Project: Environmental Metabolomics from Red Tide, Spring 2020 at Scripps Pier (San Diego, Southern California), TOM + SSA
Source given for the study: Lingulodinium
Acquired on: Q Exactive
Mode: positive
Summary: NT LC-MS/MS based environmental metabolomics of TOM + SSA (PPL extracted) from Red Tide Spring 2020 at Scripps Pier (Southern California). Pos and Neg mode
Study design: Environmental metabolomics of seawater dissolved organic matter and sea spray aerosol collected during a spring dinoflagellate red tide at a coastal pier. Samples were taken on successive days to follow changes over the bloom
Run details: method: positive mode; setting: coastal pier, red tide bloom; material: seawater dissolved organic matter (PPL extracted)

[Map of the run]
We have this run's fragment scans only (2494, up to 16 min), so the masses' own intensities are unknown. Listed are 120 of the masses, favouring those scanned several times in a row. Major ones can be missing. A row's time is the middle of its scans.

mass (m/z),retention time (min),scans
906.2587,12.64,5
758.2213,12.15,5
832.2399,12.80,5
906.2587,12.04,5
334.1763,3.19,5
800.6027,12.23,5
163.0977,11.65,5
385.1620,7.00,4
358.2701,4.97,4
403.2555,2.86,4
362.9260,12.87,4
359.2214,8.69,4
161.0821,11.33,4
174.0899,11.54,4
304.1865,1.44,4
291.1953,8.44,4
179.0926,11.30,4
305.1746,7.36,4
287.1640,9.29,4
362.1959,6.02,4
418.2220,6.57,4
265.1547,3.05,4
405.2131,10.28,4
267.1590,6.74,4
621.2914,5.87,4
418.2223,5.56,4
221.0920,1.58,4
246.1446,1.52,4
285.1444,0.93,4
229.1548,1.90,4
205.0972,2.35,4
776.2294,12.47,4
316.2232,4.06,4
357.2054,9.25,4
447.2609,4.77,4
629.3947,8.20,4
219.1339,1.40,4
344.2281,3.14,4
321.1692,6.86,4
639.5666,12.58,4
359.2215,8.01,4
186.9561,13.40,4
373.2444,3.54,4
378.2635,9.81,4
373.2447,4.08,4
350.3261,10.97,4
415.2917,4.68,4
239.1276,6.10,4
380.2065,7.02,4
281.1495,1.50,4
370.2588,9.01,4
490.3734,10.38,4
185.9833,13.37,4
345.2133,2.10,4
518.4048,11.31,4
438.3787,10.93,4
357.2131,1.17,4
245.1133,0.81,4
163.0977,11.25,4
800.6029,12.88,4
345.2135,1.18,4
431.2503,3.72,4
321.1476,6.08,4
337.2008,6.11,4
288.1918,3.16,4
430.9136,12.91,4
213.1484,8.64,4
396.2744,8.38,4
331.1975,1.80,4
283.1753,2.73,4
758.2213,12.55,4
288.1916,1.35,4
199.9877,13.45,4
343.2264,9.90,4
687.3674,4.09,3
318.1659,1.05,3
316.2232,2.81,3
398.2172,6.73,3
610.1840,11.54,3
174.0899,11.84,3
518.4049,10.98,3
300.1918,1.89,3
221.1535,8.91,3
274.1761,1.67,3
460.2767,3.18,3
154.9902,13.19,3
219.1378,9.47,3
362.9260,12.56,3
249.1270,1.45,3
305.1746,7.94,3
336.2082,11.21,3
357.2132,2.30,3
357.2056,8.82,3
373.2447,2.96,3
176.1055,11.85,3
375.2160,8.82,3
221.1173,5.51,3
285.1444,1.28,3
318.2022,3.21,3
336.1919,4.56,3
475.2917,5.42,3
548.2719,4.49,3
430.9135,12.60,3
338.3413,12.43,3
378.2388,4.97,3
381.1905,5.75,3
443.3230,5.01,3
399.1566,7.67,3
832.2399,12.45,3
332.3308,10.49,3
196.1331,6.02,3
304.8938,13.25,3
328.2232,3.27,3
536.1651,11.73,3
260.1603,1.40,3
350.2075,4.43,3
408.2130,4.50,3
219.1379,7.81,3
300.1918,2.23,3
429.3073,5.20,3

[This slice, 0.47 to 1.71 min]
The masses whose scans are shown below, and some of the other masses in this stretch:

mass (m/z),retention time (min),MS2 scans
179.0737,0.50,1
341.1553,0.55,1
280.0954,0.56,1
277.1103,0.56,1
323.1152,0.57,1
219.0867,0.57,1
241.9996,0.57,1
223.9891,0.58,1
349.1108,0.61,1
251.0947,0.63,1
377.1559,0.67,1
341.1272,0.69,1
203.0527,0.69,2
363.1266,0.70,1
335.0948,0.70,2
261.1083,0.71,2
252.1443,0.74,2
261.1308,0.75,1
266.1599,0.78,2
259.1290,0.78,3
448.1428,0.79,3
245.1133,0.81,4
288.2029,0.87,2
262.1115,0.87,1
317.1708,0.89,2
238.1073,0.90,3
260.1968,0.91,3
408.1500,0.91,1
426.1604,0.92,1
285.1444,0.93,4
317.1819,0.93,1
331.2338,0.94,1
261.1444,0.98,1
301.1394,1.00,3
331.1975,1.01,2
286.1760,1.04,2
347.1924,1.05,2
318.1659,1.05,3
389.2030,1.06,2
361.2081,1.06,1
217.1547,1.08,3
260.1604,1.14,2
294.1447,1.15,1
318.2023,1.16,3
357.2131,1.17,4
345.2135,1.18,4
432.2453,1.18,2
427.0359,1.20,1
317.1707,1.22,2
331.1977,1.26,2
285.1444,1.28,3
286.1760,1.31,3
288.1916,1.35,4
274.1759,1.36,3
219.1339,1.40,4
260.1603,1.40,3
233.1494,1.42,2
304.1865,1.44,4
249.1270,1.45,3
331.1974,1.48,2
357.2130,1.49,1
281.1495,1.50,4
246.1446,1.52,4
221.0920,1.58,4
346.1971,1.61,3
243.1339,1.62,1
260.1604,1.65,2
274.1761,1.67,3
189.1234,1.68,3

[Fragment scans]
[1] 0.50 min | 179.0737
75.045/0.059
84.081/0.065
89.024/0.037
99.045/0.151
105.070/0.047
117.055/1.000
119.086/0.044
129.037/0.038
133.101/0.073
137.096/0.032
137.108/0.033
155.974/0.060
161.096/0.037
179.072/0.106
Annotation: (4-carboxy-3-hydroxybutyl)-dimethylsulfanium, C[S+](C)CCC(O)CC(=O)O or a close isomer (C7H15O3S, [M]+). Estimated probability 0.90.
Peak formulas, by exact mass: m/z 75.045 C3H7O2+ (loss of C4H8OS); m/z 99.045 C5H7O2+; m/z 117.055 C5H9O3+ (loss of C2H6S); m/z 179.072 precursor

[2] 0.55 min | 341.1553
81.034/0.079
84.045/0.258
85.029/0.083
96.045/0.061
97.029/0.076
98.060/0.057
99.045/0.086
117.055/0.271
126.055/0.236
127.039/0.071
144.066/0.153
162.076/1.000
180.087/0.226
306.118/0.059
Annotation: Ion C12H25N2O9+, likely [M+H]+ of C12H24N2O9; structure open. Estimated probability 0.96.
Peak formulas, by exact mass: m/z 81.034 C5H5O+; m/z 84.045 C4H6NO+; m/z 85.029 C4H5O2+; m/z 96.045 C5H6NO+; m/z 97.029 C5H5O2+; m/z 98.060 C5H8NO+; m/z 99.045 C5H7O2+; m/z 117.055 C5H9O3+; m/z 126.055 C6H8NO2+; m/z 127.039 C6H7O3+; m/z 144.066 C6H10NO3+ (loss of C6H15NO6); m/z 162.076 C6H12NO4+ (loss of C6H13NO5); m/z 180.087 C6H14NO5+ (loss of C6H11NO4); m/z 306.118 C12H20NO8+ (loss of H2O + NH3)

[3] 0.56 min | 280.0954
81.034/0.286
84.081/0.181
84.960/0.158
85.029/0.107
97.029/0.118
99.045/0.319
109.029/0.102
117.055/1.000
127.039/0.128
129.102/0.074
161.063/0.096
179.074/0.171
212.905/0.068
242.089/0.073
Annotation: Fragments with one fitting formula: 129.102 C6H13N2O+, 127.039 C6H7O3+, 117.055 C5H9O3+, 109.029 C6H5O2+, 99.045 C5H7O2+, 97.029 C5H5O2+, 85.029 C4H5O2+, 84.081 C5H10N+, 81.034 C5H5O+.

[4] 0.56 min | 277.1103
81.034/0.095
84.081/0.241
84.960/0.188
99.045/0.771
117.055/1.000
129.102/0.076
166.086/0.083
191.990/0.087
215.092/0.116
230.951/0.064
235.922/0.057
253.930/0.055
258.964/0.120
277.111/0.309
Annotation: Fragments with one fitting formula: 117.055 C5H9O3+, 99.045 C5H7O2+, 84.081 C5H10N+, 81.034 C5H5O+.

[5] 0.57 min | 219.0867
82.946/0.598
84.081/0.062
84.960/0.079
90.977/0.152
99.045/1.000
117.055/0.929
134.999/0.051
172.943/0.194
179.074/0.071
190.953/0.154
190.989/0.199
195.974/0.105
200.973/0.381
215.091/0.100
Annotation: Tentative composition C9H15O6+. Estimated probability 0.57.
Peak formulas, by exact mass: m/z 99.045 C5H7O2+ (loss of C4H8O4); m/z 117.055 C5H9O3+ (loss of C4H6O3)

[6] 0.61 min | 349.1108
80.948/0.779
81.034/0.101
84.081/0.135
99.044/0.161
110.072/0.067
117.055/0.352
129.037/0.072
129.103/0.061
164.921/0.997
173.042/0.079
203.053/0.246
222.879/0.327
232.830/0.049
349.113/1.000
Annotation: Neutral losses: C6H10O4 to 203.053. Fragments with one fitting formula: 117.055 C5H9O3+, 110.072 C5H8N3+, 99.044 C5H7O2+, 84.081 C5H10N+, 81.034 C5H5O+.

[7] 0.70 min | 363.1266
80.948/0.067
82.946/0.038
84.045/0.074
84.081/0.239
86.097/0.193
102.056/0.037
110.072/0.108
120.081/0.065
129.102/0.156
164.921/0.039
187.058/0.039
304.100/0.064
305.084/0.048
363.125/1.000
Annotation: Fragments with one fitting formula: 129.102 C6H13N2O+, 120.081 C8H10N+, 110.072 C5H8N3+, 102.056 C4H8NO2+, 86.097 C5H12N+, 84.081 C5H10N+, 84.045 C4H6NO+.

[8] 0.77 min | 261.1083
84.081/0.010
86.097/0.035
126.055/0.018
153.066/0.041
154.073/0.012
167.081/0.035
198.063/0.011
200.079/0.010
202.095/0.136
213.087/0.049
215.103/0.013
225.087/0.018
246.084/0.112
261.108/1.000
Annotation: Ion C10H17N2O6+, likely [M+H]+ of C10H16N2O6; structure open. Estimated probability 0.99. Likely class: Carboxylic acids and derivatives.
Peak formulas, by exact mass: m/z 84.081 C5H10N+ (loss of C5H7NO6); m/z 86.097 C5H12N+ (loss of C5H5NO6); m/z 126.055 C6H8NO2+ (loss of C4H9NO4); m/z 153.066 C7H9N2O2+ (loss of C3H8O4); m/z 167.081 C8H11N2O2+ (loss of C2H6O4); m/z 213.087 C9H13N2O4+ (loss of CH4O2); m/z 215.103 C9H15N2O4+ (loss of CH2O2); m/z 225.087 C10H13N2O4+ (loss of 2 H2O); m/z 246.084 C9H14N2O6+•; m/z 261.108 precursor
Possible structures for C10H16N2O6 [M+H]+ (probability): 12% COC1=C(N)CC(O)(CO)C(O)C1=NCC(=O)O (in silico); 7% COC1=C(N)C(O)C(O)(CO)CC1=NCC(=O)O (in silico); 81% something else

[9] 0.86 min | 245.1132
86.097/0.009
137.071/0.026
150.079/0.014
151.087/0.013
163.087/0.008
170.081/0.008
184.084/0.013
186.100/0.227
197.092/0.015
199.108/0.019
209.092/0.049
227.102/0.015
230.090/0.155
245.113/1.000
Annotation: The ion is C10H17N2O5+. Estimated probability 1.00. Likely class: Carboxylic acids and derivatives.
Peak formulas, by exact mass: m/z 137.071 C7H9N2O+ (loss of C3H8O4); m/z 151.087 C8H11N2O+ (loss of C2H6O4); m/z 197.092 C9H13N2O3+ (loss of CH4O2); m/z 199.108 C9H15N2O3+ (loss of CH2O2); m/z 209.092 C10H13N2O3+ (loss of 2 H2O); m/z 227.102 C10H15N2O4+ (loss of H2O); m/z 230.090 C9H14N2O5+•; m/z 245.113 precursor

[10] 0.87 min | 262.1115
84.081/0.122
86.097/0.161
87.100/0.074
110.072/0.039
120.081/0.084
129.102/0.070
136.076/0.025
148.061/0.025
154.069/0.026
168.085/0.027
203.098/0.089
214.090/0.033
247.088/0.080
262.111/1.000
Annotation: Ion C10H17N2O6+, likely [M+H]+ of C10H16N2O6; structure open. The selected precursor is its M+1 isotope peak. Estimated probability 0.80.

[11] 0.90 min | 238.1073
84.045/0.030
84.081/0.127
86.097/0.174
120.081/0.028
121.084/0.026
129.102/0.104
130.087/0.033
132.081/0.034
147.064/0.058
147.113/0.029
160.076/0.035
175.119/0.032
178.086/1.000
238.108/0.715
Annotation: Ion C12H16NO4+, likely [M+H]+ of C12H15NO4; structure open. Estimated probability 0.87.
Peak formulas, by exact mass: m/z 84.081 C5H10N+ (loss of C7H6O4); m/z 86.097 C5H12N+ (loss of C7H4O4); m/z 178.086 C10H12NO2+ (loss of C2H4O2); m/z 238.108 precursor

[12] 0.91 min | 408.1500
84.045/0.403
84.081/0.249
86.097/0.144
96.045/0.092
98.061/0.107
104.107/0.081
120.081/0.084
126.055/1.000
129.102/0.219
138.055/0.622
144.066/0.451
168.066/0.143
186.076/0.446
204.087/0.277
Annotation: The ion is C16H26NO11+. Estimated probability 0.99. Likely class: Organooxygen compounds.
Peak formulas, by exact mass: m/z 84.045 C4H6NO+; m/z 84.081 C5H10N+; m/z 86.097 C5H12N+; m/z 96.045 C5H6NO+; m/z 98.061 C5H8NO+; m/z 104.107 C5H14NO+; m/z 120.081 C8H10N+; m/z 126.055 C6H8NO2+; m/z 138.055 C7H8NO2+; m/z 144.066 C6H10NO3+; m/z 168.066 C8H10NO3+; m/z 186.076 C8H12NO4+; m/z 204.087 C8H14NO5+

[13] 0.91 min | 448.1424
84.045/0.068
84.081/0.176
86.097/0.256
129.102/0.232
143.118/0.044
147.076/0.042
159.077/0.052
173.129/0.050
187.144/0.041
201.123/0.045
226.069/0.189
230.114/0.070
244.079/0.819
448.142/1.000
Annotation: Ion C16H27NNaO12+, likely [M+Na]+ of C16H27NO12; structure open. Estimated probability 0.97.
Peak formulas, by exact mass: m/z 84.045 C4H6NO+; m/z 84.081 C5H10N+; m/z 86.097 C5H12N+; m/z 226.069 C8H13NNaO5+; m/z 244.079 C8H15NNaO6+; m/z 448.142 precursor

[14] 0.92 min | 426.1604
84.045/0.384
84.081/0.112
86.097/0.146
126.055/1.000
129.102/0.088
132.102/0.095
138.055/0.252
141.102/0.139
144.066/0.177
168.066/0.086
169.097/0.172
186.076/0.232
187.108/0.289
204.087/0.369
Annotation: Ion C16H28NO12+, likely [M+H]+ of C16H27NO12; structure open. Estimated probability 0.94. Likely class: Organooxygen compounds.
Peak formulas, by exact mass: m/z 84.045 C4H6NO+; m/z 84.081 C5H10N+; m/z 86.097 C5H12N+; m/z 126.055 C6H8NO2+; m/z 132.102 C6H14NO2+; m/z 138.055 C7H8NO2+; m/z 144.066 C6H10NO3+; m/z 168.066 C8H10NO3+; m/z 186.076 C8H12NO4+; m/z 204.087 C8H14NO5+
Possible structures for C16H27NO12 [M+H]+ (probability): 10% COC1OC(CO)C(O)C(OC2OC(C(=O)O)C(OC)C(O)C2O)C1NC(C)=O; 90% something else

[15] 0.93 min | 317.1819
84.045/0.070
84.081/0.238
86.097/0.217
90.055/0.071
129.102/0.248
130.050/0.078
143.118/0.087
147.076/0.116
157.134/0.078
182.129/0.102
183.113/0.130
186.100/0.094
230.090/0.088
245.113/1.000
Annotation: Ion C13H25N4O5+, likely [M+H]+ of C13H24N4O5; structure open. Estimated probability 0.98.
Peak formulas, by exact mass: m/z 84.045 C4H6NO+; m/z 84.081 C5H10N+; m/z 86.097 C5H12N+; m/z 90.055 C3H8NO2+; m/z 129.102 C6H13N2O+ (loss of C7H12N2O4); m/z 130.050 C5H8NO3+ (loss of C8H17N3O2); m/z 143.118 C7H15N2O+ (loss of C6H10N2O4); m/z 147.076 C5H11N2O3+ (loss of C8H14N2O2); m/z 157.134 C8H17N2O+ (loss of C5H8N2O4); m/z 182.129 C9H16N3O+ (loss of C4H9NO4); m/z 183.113 C9H15N2O2+ (loss of C4H10N2O3); m/z 245.113 C10H17N2O5+ (loss of C3H8N2)

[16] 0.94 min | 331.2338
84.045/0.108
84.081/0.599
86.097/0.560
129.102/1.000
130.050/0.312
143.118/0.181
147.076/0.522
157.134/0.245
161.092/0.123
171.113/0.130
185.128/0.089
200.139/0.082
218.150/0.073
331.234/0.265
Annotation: Ion C15H31N4O4+, likely [M+H]+ of C15H30N4O4; structure open. Estimated probability 0.99.
Peak formulas, by exact mass: m/z 84.045 C4H6NO+; m/z 84.081 C5H10N+; m/z 86.097 C5H12N+; m/z 129.102 C6H13N2O+; m/z 130.050 C5H8NO3+; m/z 143.118 C7H15N2O+ (loss of C8H16N2O3); m/z 147.076 C5H11N2O3+ (loss of C10H20N2O); m/z 157.134 C8H17N2O+ (loss of C7H14N2O3); m/z 161.092 C6H13N2O3+ (loss of C9H18N2O); m/z 171.113 C8H15N2O2+ (loss of C7H16N2O2); m/z 185.128 C9H17N2O2+ (loss of C6H14N2O2); m/z 200.139 C9H18N3O2+ (loss of C6H13NO2); m/z 218.150 C9H20N3O3+ (loss of C6H11NO); m/z 331.234 precursor

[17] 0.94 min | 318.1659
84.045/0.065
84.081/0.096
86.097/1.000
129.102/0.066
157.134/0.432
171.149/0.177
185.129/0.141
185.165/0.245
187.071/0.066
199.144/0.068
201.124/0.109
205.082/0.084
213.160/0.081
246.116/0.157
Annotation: Ion C13H24N3O6+, likely [M+H]+ of C13H23N3O6; structure open. Estimated probability 0.98. Likely class: Polypeptides.
Peak formulas, by exact mass: m/z 84.045 C4H6NO+; m/z 84.081 C5H10N+; m/z 86.097 C5H12N+; m/z 129.102 C6H13N2O+ (loss of C7H11NO5); m/z 157.134 C8H17N2O+ (loss of C5H7NO5); m/z 171.149 C9H19N2O+ (loss of C4H5NO5); m/z 185.129 C9H17N2O2+ (loss of C4H7NO4); m/z 185.165 C10H21N2O+ (loss of C3H3NO5); m/z 187.071 C7H11N2O4+ (loss of C6H13NO2); m/z 199.144 C10H19N2O2+ (loss of C3H5NO4); m/z 201.124 C9H17N2O3+ (loss of C4H7NO3); m/z 205.082 C7H13N2O5+ (loss of C6H11NO); m/z 213.160 C11H21N2O2+ (loss of C2H3NO4)

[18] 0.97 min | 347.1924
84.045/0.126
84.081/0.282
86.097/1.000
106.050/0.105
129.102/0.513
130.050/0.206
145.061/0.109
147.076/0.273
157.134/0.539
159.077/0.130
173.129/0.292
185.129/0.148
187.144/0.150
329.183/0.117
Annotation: Ion C14H27N4O6+, likely [M+H]+ of C14H26N4O6; structure open. Estimated probability 0.99. Likely class: Polypeptides.
Peak formulas, by exact mass: m/z 84.045 C4H6NO+; m/z 84.081 C5H10N+; m/z 86.097 C5H12N+; m/z 106.050 C3H8NO3+; m/z 129.102 C6H13N2O+; m/z 130.050 C5H8NO3+; m/z 145.061 C5H9N2O3+; m/z 147.076 C5H11N2O3+; m/z 157.134 C8H17N2O+ (loss of C6H10N2O5); m/z 159.077 C6H11N2O3+ (loss of C8H16N2O3); m/z 173.129 C8H17N2O2+ (loss of C6H10N2O4); m/z 185.129 C9H17N2O2+ (loss of C5H10N2O4); m/z 187.144 C9H19N2O2+ (loss of C5H8N2O4); m/z 329.183 C14H25N4O5+ (loss of H2O)

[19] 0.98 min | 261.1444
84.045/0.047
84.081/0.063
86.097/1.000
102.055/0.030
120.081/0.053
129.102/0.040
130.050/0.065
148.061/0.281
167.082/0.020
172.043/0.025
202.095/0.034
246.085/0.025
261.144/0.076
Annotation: Level 3: C11H20N2O5 | [M+H]+ | Leu-Glu or isomer | CC(C)CC(N)C(=O)NC(CCC(=O)O)C(=O)O The spectrum does not separate it from Isoleucylglutamate (CCC(C)C(N)C(=O)NC(CCC(=O)O)C(=O)O). Belongs to Carboxylic acids and derivatives.
Peak formulas, by exact mass: m/z 84.045 C4H6NO+ (loss of C7H15NO4); m/z 84.081 C5H10N+ (loss of C6H11NO5); m/z 86.097 C5H12N+ (loss of C6H9NO5); m/z 102.055 C4H8NO2+ (loss of C7H13NO3); m/z 129.102 C6H13N2O+ (loss of C5H8O4); m/z 130.050 C5H8NO3+ (loss of C6H13NO2); m/z 148.061 C5H10NO4+ (loss of C6H11NO); m/z 261.144 precursor

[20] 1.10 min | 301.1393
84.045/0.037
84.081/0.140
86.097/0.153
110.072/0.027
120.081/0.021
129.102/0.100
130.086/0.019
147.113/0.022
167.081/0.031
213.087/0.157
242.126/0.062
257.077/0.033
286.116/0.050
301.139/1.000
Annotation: Ion C13H21N2O6+, likely [M+H]+ of C13H20N2O6; structure open. Estimated probability 0.79.
Peak formulas, by exact mass: m/z 84.045 C4H6NO+; m/z 84.081 C5H10N+; m/z 86.097 C5H12N+; m/z 120.081 C8H10N+ (loss of C5H11NO6); m/z 129.102 C6H13N2O+ (loss of C7H8O5); m/z 130.086 C6H12NO2+ (loss of C7H9NO4); m/z 147.113 C6H15N2O2+ (loss of C7H6O4); m/z 167.081 C8H11N2O2+ (loss of C5H10O4); m/z 213.087 C9H13N2O4+ (loss of C4H8O2); m/z 242.126 C11H18N2O4+•; m/z 257.077 C10H13N2O6+ (loss of C3H8); m/z 286.116 C12H18N2O6+•; m/z 301.139 precursor

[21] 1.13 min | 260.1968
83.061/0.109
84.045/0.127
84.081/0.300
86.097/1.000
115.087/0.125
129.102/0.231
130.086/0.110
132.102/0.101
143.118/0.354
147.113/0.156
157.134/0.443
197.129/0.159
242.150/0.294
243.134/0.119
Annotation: Ion C12H26N3O3+, likely [M+H]+ of C12H25N3O3; structure open. Estimated probability 0.95. Likely class: Carboxylic acids and derivatives.
Peak formulas, by exact mass: m/z 83.061 C4H7N2+ (loss of C8H19NO3); m/z 84.045 C4H6NO+ (loss of C8H20N2O2); m/z 84.081 C5H10N+ (loss of C7H16N2O3); m/z 86.097 C5H12N+ (loss of C7H14N2O3); m/z 115.087 C5H11N2O+ (loss of C7H15NO2); m/z 129.102 C6H13N2O+ (loss of C6H13NO2); m/z 130.086 C6H12NO2+ (loss of C6H14N2O); m/z 132.102 C6H14NO2+ (loss of C6H12N2O); m/z 143.118 C7H15N2O+ (loss of C5H11NO2); m/z 147.113 C6H15N2O2+ (loss of C6H11NO); m/z 157.134 C8H17N2O+ (loss of C4H9NO2); m/z 197.129 C10H17N2O2+
Possible structures for C12H25N3O3 [M+H]+ (probability): 13% leucyllysine, CC(C)CC(N)C(=O)NC(CCCCN)C(=O)O; 4% isoleucyl-lysine, CCC(C)C(N)C(=O)NC(CCCCN)C(=O)O; 83% something else

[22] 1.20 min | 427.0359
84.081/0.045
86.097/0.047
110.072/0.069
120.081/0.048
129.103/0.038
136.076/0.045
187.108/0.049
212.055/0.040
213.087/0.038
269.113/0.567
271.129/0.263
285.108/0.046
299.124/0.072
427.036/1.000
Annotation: Fragments with one fitting formula: 136.076 C8H10NO+, 129.103 C6H13N2O+, 120.081 C8H10N+, 86.097 C5H12N+, 84.081 C5H10N+.

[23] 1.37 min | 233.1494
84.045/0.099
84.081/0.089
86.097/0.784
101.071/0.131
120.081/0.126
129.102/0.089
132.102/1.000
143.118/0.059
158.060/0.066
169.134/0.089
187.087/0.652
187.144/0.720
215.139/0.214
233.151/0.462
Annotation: Ion C10H21N2O4+, likely [M+H]+ of C10H20N2O4; structure open. Estimated probability 0.98. Likely class: Carboxylic acids and derivatives.
Peak formulas, by exact mass: m/z 84.045 C4H6NO+ (loss of C6H15NO3); m/z 84.081 C5H10N+ (loss of C5H11NO4); m/z 86.097 C5H12N+ (loss of C5H9NO4); m/z 101.071 C4H9N2O+ (loss of C6H12O3); m/z 120.081 C8H10N+; m/z 129.102 C6H13N2O+ (loss of C4H8O3); m/z 132.102 C6H14NO2+ (loss of C4H7NO2); m/z 143.118 C7H15N2O+ (loss of C3H6O3); m/z 169.134 C9H17N2O+ (loss of CH2O2 + H2O); m/z 187.144 C9H19N2O2+ (loss of CH2O2); m/z 215.139 C10H19N2O3+ (loss of H2O); m/z 233.151 precursor
Possible structures for C10H20N2O4 [M+H]+ (probability): 6% Threonylleucine, CC(C)CC(NC(=O)C(N)C(C)O)C(=O)O; 4% Thr-Ile, CCC(C)C(NC(=O)C(N)C(C)O)C(=O)O; 90% something else

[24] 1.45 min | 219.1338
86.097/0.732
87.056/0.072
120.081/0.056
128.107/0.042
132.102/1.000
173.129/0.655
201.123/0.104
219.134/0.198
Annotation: Ion C9H19N2O4+, likely [M+H]+ of C9H18N2O4; structure open. Estimated probability 0.96. Likely class: Carboxylic acids and derivatives.
Peak formulas, by exact mass: m/z 86.097 C5H12N+ (loss of C4H7NO4); m/z 87.056 C3H7N2O+ (loss of C6H12O3); m/z 120.081 C8H10N+; m/z 128.107 C7H14NO+ (loss of C2H5NO3); m/z 132.102 C6H14NO2+ (loss of C3H5NO2); m/z 173.129 C8H17N2O2+ (loss of CH2O2); m/z 201.123 C9H17N2O3+ (loss of H2O); m/z 219.134 precursor

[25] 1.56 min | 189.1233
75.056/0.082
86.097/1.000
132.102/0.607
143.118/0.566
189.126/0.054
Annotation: The ion is C8H17N2O3+. Estimated probability 1.00. Likely class: Carboxylic acids and derivatives.
Peak formulas, by exact mass: m/z 75.056 C2H7N2O+ (loss of C6H10O2); m/z 86.097 C5H12N+ (loss of C3H5NO3); m/z 132.102 C6H14NO2+ (loss of C2H3NO); m/z 143.118 C7H15N2O+ (loss of CH2O2); m/z 189.126 precursor

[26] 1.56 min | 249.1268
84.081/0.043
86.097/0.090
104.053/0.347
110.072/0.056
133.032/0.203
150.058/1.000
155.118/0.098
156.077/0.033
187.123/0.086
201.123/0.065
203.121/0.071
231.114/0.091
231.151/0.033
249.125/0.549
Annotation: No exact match. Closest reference: Met-C4:0, CCCC(=O)NC(CCSC)C(=O)O ([M+H]+ 220.1002), shifted by +29.0265 (+CH3N). Likely C10H20N2O3S, observed as [M+H]+. The link is tentative.
Peak formulas, by exact mass: m/z 104.053 C4H10NS+ (loss of C6H11NO3); m/z 133.032 C5H9O2S+ (loss of C5H12N2O); m/z 150.058 C5H12NO2S+ (loss of C5H9NO); m/z 155.118 C8H15N2O+ (loss of C2H6O2S); m/z 201.123 C9H17N2O3+ (loss of CH4S); m/z 203.121 C9H19N2OS+ (loss of CH2O2); m/z 249.125 precursor

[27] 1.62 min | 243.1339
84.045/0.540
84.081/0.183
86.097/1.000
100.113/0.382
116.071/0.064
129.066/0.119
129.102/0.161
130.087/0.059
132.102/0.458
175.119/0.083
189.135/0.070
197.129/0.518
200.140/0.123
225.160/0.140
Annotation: Level 3: related to the [M+H]+ ion of Pyroglutamylvaline, CC(C)C(NC(=O)C1CCC(=O)N1)C(=O)O, with +CH2 (+14.0157 Da). That gives C11H18N2O4 ([M+H]+). The formula is firmer than the structure.
Peak formulas, by exact mass: m/z 84.045 C4H6NO+ (loss of C7H13NO3); m/z 84.081 C5H10N+ (loss of C6H9NO4); m/z 86.097 C5H12N+ (loss of C6H7NO4); m/z 100.113 C6H14N+ (loss of C5H5NO4); m/z 116.071 C5H10NO2+ (loss of C6H9NO2); m/z 129.066 C5H9N2O2+ (loss of C6H10O2); m/z 130.087 C6H12NO2+ (loss of C5H7NO2); m/z 132.102 C6H14NO2+ (loss of C5H5NO2); m/z 197.129 C10H17N2O2+ (loss of CH2O2)

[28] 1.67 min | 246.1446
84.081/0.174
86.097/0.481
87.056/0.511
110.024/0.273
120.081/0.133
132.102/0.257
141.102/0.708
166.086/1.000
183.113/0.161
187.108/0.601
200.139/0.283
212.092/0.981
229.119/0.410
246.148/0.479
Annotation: Ion C10H20N3O4+, likely [M+H]+ of C10H19N3O4; structure open. Estimated probability 0.97. Likely class: Carboxylic acids and derivatives.
Peak formulas, by exact mass: m/z 84.081 C5H10N+ (loss of C5H10N2O4); m/z 86.097 C5H12N+ (loss of C5H8N2O4); m/z 87.056 C3H7N2O+ (loss of C7H13NO3); m/z 110.024 C5H4NO2+; m/z 120.081 C8H10N+; m/z 132.102 C6H14NO2+ (loss of C4H6N2O2); m/z 141.102 C7H13N2O+ (loss of C3H7NO3); m/z 166.086 C9H12NO2+; m/z 183.113 C9H15N2O2+ (loss of CH5NO2); m/z 187.108 C8H15N2O3+ (loss of C2H5NO); m/z 200.139 C9H18N3O2+ (loss of CH2O2); m/z 229.119 C10H17N2O4+ (loss of NH3)
Possible structures for C10H19N3O4 [M+H]+ (probability): 18% Asparaginyl-Isoleucine, CCC(C)C(NC(=O)C(N)CC(N)=O)C(=O)O; 4% Asn-Leu, CC(C)CC(NC(=O)C(N)CC(N)=O)C(=O)O; 78% something else

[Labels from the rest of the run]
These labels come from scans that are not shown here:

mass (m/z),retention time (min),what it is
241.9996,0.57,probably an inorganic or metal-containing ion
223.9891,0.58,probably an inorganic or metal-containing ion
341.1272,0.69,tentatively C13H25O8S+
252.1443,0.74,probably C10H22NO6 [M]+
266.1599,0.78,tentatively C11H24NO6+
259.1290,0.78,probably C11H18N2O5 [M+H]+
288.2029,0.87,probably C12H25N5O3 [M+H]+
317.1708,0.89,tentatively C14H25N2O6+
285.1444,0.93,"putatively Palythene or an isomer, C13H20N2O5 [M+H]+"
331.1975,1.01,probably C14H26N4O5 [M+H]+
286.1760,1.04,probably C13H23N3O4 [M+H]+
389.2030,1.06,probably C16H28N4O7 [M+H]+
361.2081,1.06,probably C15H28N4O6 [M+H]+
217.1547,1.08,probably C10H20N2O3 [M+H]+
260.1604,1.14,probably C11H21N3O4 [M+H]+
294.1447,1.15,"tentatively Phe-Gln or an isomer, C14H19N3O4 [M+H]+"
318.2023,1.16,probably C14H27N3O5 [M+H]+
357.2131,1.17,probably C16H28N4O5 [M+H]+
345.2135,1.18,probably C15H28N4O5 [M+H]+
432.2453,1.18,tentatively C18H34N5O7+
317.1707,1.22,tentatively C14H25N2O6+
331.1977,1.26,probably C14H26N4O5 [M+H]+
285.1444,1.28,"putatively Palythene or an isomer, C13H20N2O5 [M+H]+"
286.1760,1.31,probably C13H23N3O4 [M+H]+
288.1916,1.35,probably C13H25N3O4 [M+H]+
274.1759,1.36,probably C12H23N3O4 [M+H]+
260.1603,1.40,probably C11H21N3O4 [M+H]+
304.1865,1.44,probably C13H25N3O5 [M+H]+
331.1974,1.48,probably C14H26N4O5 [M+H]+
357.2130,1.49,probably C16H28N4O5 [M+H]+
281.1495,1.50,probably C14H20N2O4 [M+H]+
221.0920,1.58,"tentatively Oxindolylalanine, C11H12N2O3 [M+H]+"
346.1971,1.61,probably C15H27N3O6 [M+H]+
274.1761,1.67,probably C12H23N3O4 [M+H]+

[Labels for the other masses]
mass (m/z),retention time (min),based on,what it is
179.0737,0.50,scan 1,"(4-carboxy-3-hydroxybutyl)-dimethylsulfanium or an isomer, C7H15O3S [M]+"
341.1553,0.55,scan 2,probably C12H24N2O9 [M+H]+
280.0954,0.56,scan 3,no label
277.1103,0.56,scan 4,no label
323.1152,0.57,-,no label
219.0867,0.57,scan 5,tentatively C9H15O6+
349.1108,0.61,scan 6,no label
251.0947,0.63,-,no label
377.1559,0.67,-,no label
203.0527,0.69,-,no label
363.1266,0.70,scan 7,no label
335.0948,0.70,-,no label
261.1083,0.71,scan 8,probably C10H16N2O6 [M+H]+
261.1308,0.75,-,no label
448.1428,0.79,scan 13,probably C16H27NO12 [M+Na]+
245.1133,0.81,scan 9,C10H17N2O5+
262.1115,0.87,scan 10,perhaps an isotope peak of C10H17N2O6+
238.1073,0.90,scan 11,probably C12H15NO4 [M+H]+
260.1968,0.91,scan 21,probably C12H25N3O3 [M+H]+
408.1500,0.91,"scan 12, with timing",probably [M+H-H2O]+ of the molecule that gives 426.1604 (C16H27NO12)
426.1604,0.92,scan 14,probably C16H27NO12 [M+H]+
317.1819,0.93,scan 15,probably C13H24N4O5 [M+H]+
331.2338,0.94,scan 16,probably C15H30N4O4 [M+H]+
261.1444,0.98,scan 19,"tentatively Leu-Glu or an isomer, C11H20N2O5 [M+H]+"
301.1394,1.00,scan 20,probably C13H20N2O6 [M+H]+
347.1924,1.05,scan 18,probably C14H26N4O6 [M+H]+
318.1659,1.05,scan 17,probably C13H23N3O6 [M+H]+
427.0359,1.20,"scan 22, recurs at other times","no label (perhaps background, or a peak's tail)"
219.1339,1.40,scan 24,probably C9H18N2O4 [M+H]+
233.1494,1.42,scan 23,probably C10H20N2O4 [M+H]+
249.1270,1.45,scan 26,probably C10H20N2O3S [M+H]+
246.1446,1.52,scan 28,probably C10H19N3O4 [M+H]+
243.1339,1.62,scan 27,probably C11H18N2O4 [M+H]+
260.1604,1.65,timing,probably [M+NH4]+ of the molecule that gives 243.1339 (C11H18N2O4)
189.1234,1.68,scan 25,C8H17N2O3+

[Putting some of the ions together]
- At 0.92 min, 2 masses probably come from one molecule, C16H27NO12: 426.1604 [M+H]+ and 408.1500 [M+H-H2O]+.
- At 1.62 min, 2 masses probably come from one molecule, C11H18N2O4: 243.1339 [M+H]+ and 260.1604 [M+NH4]+.